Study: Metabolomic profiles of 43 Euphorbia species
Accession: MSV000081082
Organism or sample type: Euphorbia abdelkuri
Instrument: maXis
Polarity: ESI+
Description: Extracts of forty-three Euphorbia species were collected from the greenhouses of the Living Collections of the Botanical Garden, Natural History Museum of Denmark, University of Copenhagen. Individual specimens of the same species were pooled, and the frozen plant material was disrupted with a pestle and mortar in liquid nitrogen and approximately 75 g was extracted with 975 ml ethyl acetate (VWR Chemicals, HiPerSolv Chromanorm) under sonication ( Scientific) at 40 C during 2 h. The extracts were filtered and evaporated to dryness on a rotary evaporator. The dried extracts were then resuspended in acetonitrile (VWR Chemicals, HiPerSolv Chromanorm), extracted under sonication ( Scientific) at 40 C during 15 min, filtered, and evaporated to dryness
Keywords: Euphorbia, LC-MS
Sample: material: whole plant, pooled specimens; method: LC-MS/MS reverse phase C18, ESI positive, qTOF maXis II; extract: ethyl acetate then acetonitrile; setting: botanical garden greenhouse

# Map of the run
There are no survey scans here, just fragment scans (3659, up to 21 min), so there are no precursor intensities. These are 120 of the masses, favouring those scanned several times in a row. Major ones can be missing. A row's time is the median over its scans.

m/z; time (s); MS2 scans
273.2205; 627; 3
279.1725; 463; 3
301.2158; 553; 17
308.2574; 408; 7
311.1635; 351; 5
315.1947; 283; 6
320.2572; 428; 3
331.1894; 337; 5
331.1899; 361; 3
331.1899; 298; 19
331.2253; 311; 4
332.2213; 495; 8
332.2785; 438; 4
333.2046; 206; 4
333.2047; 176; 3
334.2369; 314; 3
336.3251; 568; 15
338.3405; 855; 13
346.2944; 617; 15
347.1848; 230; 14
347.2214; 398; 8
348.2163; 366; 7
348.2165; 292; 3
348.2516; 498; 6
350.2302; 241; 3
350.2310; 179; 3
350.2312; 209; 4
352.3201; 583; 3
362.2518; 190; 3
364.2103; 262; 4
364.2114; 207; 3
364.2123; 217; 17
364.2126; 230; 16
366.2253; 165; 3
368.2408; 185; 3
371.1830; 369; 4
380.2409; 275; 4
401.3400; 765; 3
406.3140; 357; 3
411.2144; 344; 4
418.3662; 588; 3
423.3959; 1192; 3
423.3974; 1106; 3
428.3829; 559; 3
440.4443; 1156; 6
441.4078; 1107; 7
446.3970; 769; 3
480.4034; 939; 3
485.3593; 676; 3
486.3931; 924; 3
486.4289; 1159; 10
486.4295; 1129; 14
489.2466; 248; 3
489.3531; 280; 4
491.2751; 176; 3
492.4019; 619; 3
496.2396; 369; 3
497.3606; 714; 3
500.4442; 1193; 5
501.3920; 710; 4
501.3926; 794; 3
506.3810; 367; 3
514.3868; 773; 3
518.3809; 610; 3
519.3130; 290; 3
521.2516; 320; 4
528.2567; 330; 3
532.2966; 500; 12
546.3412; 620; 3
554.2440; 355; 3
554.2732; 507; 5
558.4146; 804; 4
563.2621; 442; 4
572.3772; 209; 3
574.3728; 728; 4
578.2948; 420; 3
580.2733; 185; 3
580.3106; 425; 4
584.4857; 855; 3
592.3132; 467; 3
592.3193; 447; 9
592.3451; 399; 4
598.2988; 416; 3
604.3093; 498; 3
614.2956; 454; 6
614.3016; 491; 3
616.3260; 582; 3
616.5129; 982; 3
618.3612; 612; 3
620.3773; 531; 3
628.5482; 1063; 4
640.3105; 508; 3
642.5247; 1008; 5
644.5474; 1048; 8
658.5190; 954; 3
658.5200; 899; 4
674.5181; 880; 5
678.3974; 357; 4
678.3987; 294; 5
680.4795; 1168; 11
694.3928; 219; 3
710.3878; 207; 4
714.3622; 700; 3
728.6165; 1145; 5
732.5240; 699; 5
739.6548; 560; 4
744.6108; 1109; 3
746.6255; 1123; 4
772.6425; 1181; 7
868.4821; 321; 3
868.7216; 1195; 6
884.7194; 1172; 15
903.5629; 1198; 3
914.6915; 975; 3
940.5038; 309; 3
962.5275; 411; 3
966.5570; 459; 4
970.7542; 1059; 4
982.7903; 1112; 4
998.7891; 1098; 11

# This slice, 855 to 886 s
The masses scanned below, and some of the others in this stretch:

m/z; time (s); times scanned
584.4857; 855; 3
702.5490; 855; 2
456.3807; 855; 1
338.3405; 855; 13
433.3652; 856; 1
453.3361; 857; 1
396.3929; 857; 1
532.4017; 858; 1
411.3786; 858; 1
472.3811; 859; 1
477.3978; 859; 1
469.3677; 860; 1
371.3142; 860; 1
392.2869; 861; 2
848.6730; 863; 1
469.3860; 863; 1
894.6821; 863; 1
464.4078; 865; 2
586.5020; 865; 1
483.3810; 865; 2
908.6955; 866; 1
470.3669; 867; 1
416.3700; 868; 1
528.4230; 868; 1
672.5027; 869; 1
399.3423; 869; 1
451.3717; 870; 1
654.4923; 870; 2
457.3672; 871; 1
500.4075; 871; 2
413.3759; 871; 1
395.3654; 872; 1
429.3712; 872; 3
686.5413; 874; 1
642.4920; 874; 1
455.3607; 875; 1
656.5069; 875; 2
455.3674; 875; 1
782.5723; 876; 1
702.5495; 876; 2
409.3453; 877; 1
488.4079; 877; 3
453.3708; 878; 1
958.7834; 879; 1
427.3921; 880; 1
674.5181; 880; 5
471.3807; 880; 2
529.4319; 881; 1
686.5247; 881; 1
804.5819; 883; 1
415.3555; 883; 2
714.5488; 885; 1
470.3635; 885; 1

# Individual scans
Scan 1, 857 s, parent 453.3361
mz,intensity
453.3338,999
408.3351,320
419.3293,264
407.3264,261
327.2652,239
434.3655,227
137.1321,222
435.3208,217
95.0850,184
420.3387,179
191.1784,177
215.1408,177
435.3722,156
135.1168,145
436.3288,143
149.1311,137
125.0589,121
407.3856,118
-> Best ion formula, uncertain: C30H45O3+. Possibly formed in the source.
Annotated peaks: 95.0850 = C7H11+ | 125.0589 = C7H9O2+ | 135.1168 = C10H15+ | 137.1321 = C10H17+ | 215.1408 = C15H19O+ | 327.2652 = C23H35O+ | 407.3264 = C29H43O+ (loss of CH2O2) | 408.3351 = C29H44O+• | 435.3208 = C30H43O2+ (loss of H2O) | 436.3288 = C30H44O2+• | 453.3338 = C30H45O3+ (precursor)

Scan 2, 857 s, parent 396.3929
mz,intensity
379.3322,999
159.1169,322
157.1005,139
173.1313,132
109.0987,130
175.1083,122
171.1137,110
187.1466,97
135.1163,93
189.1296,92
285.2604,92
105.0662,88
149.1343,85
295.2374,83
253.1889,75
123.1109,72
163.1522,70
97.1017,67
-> By mass alone: 173.1313 C13H17+, 157.1005 C12H13+, 135.1163 C10H15+. Formula: undetermined. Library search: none.

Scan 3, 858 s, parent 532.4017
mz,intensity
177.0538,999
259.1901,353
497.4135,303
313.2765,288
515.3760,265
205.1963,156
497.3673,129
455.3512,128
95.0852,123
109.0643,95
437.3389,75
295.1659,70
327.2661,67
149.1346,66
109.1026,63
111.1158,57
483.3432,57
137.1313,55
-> Neutral losses: NH3 to 515.3760. By mass alone: 137.1313 C10H17+, 111.1158 C8H15+, 109.0643 C7H9O+, 95.0852 C7H11+. Formula: undetermined. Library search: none.

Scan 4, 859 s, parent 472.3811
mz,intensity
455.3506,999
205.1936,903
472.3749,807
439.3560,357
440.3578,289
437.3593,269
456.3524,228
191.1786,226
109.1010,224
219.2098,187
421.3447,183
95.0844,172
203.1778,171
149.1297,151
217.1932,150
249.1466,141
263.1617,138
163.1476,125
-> By mass alone: 163.1476 C12H19+, 109.1010 C8H13+, 95.0844 C7H11+. Ranked ion formulas (unconfirmed): C27H54NO3S+, score 0.11. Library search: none.

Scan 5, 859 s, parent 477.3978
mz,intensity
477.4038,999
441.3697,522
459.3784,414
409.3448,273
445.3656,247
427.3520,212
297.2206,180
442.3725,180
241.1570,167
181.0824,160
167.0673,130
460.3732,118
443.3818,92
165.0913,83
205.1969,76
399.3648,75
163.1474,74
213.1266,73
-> By mass alone: 163.1474 C12H19+. Formula: undetermined. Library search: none.

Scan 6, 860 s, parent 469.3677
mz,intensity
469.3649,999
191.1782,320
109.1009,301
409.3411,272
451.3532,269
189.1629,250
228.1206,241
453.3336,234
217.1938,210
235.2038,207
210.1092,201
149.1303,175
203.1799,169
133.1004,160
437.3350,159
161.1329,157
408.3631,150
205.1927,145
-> Best ion formula, uncertain: C31H49O3+. Possibly formed in the source.

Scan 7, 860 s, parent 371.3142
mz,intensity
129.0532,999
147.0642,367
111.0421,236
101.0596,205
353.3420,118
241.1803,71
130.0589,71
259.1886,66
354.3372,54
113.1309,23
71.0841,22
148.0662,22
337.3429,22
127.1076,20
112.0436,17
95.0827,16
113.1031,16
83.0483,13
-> Likely Di(2-ethylhexyl) adipate, CCCCC(CC)COC(=O)CCCCC(=O)OCC(CC)CCCC (C22H42O4, [M+H]+). Class: Fatty Acyls.
Annotated peaks: 101.0596 = C5H9O2+ | 129.0532 = C6H9O3+ | 147.0642 = C6H11O4+ | 259.1886 = C14H27O4+ from *OC(=O)CCCCC(=O)OCC(CC)CCCC
Chance of each structure for C22H42O4 [M+H]+: Di(2-ethylhexyl) adipate, CCCCC(CC)COC(=O)CCCCC(=O)OCC(CC)CCCC 0.84 | none of these 0.16

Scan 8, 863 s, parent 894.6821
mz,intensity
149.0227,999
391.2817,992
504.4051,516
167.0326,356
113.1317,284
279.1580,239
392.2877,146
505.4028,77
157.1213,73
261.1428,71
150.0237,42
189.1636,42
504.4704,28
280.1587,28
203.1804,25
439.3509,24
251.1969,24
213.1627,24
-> By mass alone: 157.1213 C9H17O2+, 113.1317 C8H17+. Formula: undetermined. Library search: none.

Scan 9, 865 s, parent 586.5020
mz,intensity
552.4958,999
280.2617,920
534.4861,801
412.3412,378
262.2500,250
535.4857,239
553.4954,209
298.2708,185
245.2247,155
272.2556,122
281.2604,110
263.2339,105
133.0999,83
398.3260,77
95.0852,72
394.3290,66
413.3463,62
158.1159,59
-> Best ion formula, uncertain: C34H68NO6+.

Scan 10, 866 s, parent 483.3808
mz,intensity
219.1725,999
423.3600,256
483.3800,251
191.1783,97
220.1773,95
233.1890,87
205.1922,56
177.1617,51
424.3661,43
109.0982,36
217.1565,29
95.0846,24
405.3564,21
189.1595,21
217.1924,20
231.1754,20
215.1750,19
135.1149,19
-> Ion C32H51O3+, likely [M+H]+ of C32H50O3; structure open. Class: Prenol lipids.
Annotated peaks: 177.1617 = C13H21+ | 219.1725 = C15H23O+ | 233.1890 = C16H25O+ | 423.3600 = C30H47O+ (loss of C2H4O2) | 483.3800 = C32H51O3+ (precursor)

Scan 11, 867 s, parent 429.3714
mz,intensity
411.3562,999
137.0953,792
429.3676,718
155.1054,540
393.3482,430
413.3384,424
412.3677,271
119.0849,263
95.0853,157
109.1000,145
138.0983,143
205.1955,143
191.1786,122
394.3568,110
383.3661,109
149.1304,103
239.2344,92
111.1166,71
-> The ion is C29H49O2+.
Annotated peaks: 95.0853 = C7H11+ | 109.1000 = C8H13+ | 111.1166 = C8H15+ | 119.0849 = C9H11+ | 137.0953 = C9H13O+ | 155.1054 = C9H15O2+ | 239.2344 = C16H31O+ | 383.3661 = C28H47+ (loss of CH2O2) | 393.3482 = C29H45+ (loss of 2 H2O) | 394.3568 = C29H46+• | 412.3677 = C29H48O+• | 413.3384 = C28H45O2+ (loss of CH4) | 429.3676 = C29H49O2+ (precursor)

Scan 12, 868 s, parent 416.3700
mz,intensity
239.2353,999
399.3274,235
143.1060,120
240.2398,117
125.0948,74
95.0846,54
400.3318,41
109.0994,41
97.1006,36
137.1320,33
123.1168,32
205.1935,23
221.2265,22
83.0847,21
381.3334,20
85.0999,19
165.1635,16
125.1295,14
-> By mass alone: 143.1060 C8H15O2+, 95.0846 C7H11+. Ranked ion formulas (unconfirmed): C24H50NO4+, score 0.41. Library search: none.

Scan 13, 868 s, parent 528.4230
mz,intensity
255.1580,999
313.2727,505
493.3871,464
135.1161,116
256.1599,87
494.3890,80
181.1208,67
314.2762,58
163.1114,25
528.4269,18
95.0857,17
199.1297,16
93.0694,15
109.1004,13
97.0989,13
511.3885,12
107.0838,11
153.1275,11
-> Best ion formula, uncertain: C30H58NO6+.
Annotated peaks: 135.1161 = C10H15+ | 181.1208 = C11H17O2+ | 255.1580 = C14H23O4+ | 313.2727 = C19H37O3+ | 493.3871 = C30H53O5+ (loss of H2O + NH3) | 528.4269 = C30H58NO6+ (precursor)

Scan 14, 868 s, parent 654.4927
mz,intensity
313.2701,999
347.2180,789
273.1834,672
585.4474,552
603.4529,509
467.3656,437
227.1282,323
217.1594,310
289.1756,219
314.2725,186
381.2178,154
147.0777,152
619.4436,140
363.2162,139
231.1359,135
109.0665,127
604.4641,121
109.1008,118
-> By mass alone: 109.1008 C8H13+. Formula: undetermined. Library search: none.

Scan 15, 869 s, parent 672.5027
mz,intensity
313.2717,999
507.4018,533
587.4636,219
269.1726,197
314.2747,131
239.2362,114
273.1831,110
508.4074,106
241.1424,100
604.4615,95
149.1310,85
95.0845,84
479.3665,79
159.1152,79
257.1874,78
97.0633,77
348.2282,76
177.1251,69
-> By mass alone: 159.1152 C12H15+, 95.0845 C7H11+. Formula: undetermined. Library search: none.

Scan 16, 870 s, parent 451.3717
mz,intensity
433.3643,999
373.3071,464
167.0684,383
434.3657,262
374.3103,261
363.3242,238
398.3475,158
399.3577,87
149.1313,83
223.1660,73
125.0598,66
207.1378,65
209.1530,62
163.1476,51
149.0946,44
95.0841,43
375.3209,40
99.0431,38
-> By mass alone: 163.1476 C12H19+. Formula: undetermined. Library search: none.

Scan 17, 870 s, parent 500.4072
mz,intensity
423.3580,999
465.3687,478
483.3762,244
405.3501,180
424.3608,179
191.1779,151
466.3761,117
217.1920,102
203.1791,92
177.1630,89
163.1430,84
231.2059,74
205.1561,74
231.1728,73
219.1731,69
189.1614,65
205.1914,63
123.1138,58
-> Ion C32H54NO3+, likely [M+NH4]+ of C32H50O3; structure open.
Annotated peaks: 177.1630 = C13H21+ | 219.1731 = C15H23O+ | 231.1728 = C16H23O+ | 405.3501 = C30H45+ | 423.3580 = C30H47O+ (loss of C2H7NO2) | 465.3687 = C32H49O2+ (loss of H2O + NH3) | 466.3761 = C32H50O2+•

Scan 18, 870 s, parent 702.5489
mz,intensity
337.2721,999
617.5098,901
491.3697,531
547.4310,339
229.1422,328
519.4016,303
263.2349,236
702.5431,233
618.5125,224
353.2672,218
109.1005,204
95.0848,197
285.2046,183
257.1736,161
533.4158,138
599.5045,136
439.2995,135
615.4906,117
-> Best ion formula, uncertain: C39H76NO9+.

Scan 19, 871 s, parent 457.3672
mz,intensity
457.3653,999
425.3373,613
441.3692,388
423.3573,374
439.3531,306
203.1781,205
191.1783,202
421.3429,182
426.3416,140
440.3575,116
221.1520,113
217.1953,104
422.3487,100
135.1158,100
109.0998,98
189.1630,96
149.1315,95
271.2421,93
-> Best ion formula, uncertain: C30H49O3+. Another ion of the same compound would help confirm this.
Annotated peaks: 109.0998 = C8H13+ | 135.1158 = C10H15+ | 189.1630 = C14H21+ | 203.1781 = C15H23+ | 221.1520 = C14H21O2+ | 421.3429 = C30H45O+ (loss of 2 H2O) | 425.3373 = C29H45O2+ (loss of CH4O) | 439.3531 = C30H47O2+ (loss of H2O) | 457.3653 = C30H49O3+ (precursor)

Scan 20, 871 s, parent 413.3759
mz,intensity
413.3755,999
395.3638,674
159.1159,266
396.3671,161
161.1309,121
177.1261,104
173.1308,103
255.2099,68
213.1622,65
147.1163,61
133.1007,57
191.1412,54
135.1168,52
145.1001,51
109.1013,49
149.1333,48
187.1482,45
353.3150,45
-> The ion is C29H49O+. Class: Steroids and steroid derivatives.
Annotated peaks: 109.1013 = C8H13+ | 133.1007 = C10H13+ | 135.1168 = C10H15+ | 145.1001 = C11H13+ | 147.1163 = C11H15+ | 159.1159 = C12H15+ | 161.1309 = C12H17+ | 173.1308 = C13H17+ | 177.1261 = C12H17O+ | 191.1412 = C13H19O+ | 213.1622 = C16H21+ | 255.2099 = C19H27+ | 395.3638 = C29H47+ (loss of H2O) | 413.3755 = C29H49O+ (precursor)

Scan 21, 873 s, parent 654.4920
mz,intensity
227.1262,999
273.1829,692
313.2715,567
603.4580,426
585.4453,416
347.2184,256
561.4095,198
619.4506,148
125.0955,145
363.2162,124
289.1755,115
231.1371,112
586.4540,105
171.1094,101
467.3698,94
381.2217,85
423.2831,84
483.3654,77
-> By mass alone: 125.0955 C8H13O+. Formula: undetermined. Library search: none.

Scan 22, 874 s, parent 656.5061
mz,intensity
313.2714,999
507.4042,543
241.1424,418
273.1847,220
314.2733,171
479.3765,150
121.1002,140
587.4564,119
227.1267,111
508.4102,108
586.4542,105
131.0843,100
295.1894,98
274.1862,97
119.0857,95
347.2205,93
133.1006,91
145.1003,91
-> The ion is C37H70NO8+.
Annotated peaks: 119.0857 = C9H11+ | 131.0843 = C10H11+ | 133.1006 = C10H13+ | 145.1003 = C11H13+ | 227.1267 = C12H19O4+ | 241.1424 = C13H21O4+ | 295.1894 = C17H27O4+ | 313.2714 = C19H37O3+ | 347.2205 = C21H31O4+ | 507.4042 = C34H53NO2+• | 586.4542 = C37H62O5+•

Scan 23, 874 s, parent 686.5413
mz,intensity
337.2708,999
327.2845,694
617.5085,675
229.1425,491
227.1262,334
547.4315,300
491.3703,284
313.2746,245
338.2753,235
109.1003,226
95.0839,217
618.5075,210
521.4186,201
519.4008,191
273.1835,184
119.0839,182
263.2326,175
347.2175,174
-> By mass alone: 109.1003 C8H13+. Formula: undetermined. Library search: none.

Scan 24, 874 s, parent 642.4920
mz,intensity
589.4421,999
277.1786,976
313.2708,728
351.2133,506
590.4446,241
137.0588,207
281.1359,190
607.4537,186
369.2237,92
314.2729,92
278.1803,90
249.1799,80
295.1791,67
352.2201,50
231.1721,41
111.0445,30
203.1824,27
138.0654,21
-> Ion C36H68NO8+, likely [M+NH4]+ of C36H64O8; structure open.
Annotated peaks: 137.0588 = C8H9O2+ | 231.1721 = C16H23O+ | 277.1786 = C17H25O3+ | 281.1359 = C15H21O5+ | 313.2708 = C19H37O3+ | 351.2133 = C20H31O5+ | 369.2237 = C20H33O6+ | 589.4421 = C36H61O6+ (loss of 2 H2O + NH3) | 607.4537 = C36H63O7+ (loss of H2O + NH3)

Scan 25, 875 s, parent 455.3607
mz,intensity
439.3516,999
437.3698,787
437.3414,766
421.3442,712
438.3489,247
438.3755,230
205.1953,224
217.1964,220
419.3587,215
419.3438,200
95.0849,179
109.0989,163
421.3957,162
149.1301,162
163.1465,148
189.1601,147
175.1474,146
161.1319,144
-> By mass alone: 163.1465 C12H19+, 161.1319 C12H17+, 95.0849 C7H11+. Formula: undetermined. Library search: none.

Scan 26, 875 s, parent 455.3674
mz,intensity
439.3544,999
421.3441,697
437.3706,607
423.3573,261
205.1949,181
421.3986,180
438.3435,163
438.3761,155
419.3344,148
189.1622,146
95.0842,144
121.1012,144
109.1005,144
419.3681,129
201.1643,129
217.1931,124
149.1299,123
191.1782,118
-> By mass alone: 109.1005 C8H13+, 95.0842 C7H11+. Formula: undetermined. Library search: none.

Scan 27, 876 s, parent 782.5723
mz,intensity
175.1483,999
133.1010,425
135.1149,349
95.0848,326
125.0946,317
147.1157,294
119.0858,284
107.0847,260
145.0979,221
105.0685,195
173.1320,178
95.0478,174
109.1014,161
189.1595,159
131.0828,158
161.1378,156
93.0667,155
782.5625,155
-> By mass alone: 173.1320 C13H17+, 147.1157 C11H15+, 133.1010 C10H13+, 107.0847 C8H11+, 105.0685 C8H9+, 95.0848 C7H11+. Formula: undetermined. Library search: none.

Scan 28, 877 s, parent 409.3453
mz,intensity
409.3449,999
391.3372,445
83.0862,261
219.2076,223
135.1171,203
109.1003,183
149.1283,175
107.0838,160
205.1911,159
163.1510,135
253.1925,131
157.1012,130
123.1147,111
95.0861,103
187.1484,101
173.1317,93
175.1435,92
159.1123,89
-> The ion is C29H45O+. Possibly formed in the source.

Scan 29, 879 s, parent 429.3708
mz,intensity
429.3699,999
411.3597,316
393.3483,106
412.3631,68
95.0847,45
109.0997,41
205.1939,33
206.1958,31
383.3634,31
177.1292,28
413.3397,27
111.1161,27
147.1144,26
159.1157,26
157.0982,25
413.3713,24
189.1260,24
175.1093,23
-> Ion C29H49O2+, likely [M+H]+ of C29H48O2; structure open.
Annotated peaks: 95.0847 = C7H11+ | 109.0997 = C8H13+ | 111.1161 = C8H15+ | 159.1157 = C12H15+ | 189.1260 = C13H17O+ | 205.1939 = C15H25+ | 383.3634 = C28H47+ (loss of CH2O2) | 393.3483 = C29H45+ (loss of 2 H2O) | 411.3597 = C29H47O+ (loss of H2O) | 413.3397 = C28H45O2+ (loss of CH4) | 429.3699 = C29H49O2+ (precursor)
Chance of each structure for C29H48O2 [M+H]+: CCC(CCC(C)C1CCC2C3C(=O)C=C4CC(O)CCC4(C)C3CCC12C)C(C)C 0.08 | CCC(CCC(C)C1CCC2C3C(C=O)=C4CC(O)CCC4(C)C3CCC12C)C(C)C 0.08 | Stigmastane-3,6-dione, CCC(CCC(C)C1CCC2C3CC(=O)C4CC(=O)CCC4(C)C3CCC12C)C(C)C 0.04 | none of these 0.80

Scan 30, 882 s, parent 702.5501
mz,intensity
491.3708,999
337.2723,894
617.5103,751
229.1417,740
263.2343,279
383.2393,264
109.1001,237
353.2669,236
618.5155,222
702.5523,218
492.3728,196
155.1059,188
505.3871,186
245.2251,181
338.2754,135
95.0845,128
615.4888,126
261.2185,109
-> Best ion formula, uncertain: C39H76NO9+.
Annotated peaks: 95.0845 = C7H11+ | 109.1001 = C8H13+ | 155.1059 = C9H15O2+ | 229.1417 = C12H21O4+ | 245.2251 = C18H29+ | 261.2185 = C18H29O+ | 263.2343 = C18H31O+ | 337.2723 = C21H37O3+ | 353.2669 = C21H37O4+ | 383.2393 = C21H35O6+ | 702.5523 = C39H76NO9+ (precursor)

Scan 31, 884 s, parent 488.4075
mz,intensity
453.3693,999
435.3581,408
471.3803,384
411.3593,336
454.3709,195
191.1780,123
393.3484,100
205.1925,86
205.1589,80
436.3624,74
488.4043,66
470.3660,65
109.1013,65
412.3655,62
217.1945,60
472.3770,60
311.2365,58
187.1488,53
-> The ion is C31H54NO3+.
Annotated peaks: 109.1013 = C8H13+ | 217.1945 = C16H25+ | 393.3484 = C29H45+ | 411.3593 = C29H47O+ (loss of C2H7NO2) | 435.3581 = C31H47O+ (loss of 2 H2O + NH3) | 453.3693 = C31H49O2+ (loss of H2O + NH3) | 471.3803 = C31H51O3+ (loss of NH3) | 472.3770 = C30H50NO3+ (loss of CH4) | 488.4043 = C31H54NO3+ (precursor)

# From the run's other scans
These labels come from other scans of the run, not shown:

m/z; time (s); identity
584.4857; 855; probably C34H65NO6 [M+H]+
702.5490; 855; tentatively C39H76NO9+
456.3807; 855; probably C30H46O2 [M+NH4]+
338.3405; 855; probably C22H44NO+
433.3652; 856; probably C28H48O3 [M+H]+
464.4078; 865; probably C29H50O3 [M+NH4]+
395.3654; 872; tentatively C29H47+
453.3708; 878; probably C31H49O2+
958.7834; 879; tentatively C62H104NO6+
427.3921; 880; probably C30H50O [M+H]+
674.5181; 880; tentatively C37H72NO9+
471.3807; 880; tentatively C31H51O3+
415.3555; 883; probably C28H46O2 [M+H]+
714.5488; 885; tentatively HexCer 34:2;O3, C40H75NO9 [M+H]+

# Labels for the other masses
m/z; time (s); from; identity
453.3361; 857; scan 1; tentatively C30H45O3+
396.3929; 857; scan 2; no label
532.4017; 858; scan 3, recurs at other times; no label (perhaps background, or a peak's tail)
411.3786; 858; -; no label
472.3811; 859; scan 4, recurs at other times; no label (perhaps background, or a peak's tail)
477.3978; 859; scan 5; no label
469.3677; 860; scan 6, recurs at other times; tentatively C31H49O3+ (perhaps background, or a peak's tail)
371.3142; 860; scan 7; likely Di(2-ethylhexyl) adipate, C22H42O4 [M+H]+, usually a lab contaminant
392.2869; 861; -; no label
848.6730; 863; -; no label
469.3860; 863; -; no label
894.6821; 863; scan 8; no label
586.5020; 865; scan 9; tentatively C34H68NO6+
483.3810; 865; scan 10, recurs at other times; probably C32H50O3 [M+H]+ (perhaps background, or a peak's tail)
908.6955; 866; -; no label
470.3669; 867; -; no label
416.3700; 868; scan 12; no label
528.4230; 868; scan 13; tentatively C30H58NO6+
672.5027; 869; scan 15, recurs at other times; no label (perhaps background, or a peak's tail)
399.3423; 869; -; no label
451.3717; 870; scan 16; no label
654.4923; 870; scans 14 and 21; no label
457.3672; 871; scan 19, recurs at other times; tentatively C30H49O3+ (perhaps background, or a peak's tail)
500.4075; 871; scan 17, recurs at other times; probably C32H50O3 [M+NH4]+ (perhaps background, or a peak's tail)
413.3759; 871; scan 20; C29H49O+
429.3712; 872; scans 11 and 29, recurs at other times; probably C29H48O2 [M+H]+ (perhaps background, or a peak's tail)
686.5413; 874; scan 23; no label
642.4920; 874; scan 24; probably C36H64O8 [M+NH4]+
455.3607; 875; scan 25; no label
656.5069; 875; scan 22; C37H70NO8+
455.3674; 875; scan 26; no label
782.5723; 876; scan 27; no label
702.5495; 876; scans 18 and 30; tentatively C39H76NO9+
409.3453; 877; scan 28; probably C29H45O+
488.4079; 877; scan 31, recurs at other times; C31H54NO3+ (perhaps background, or a peak's tail)
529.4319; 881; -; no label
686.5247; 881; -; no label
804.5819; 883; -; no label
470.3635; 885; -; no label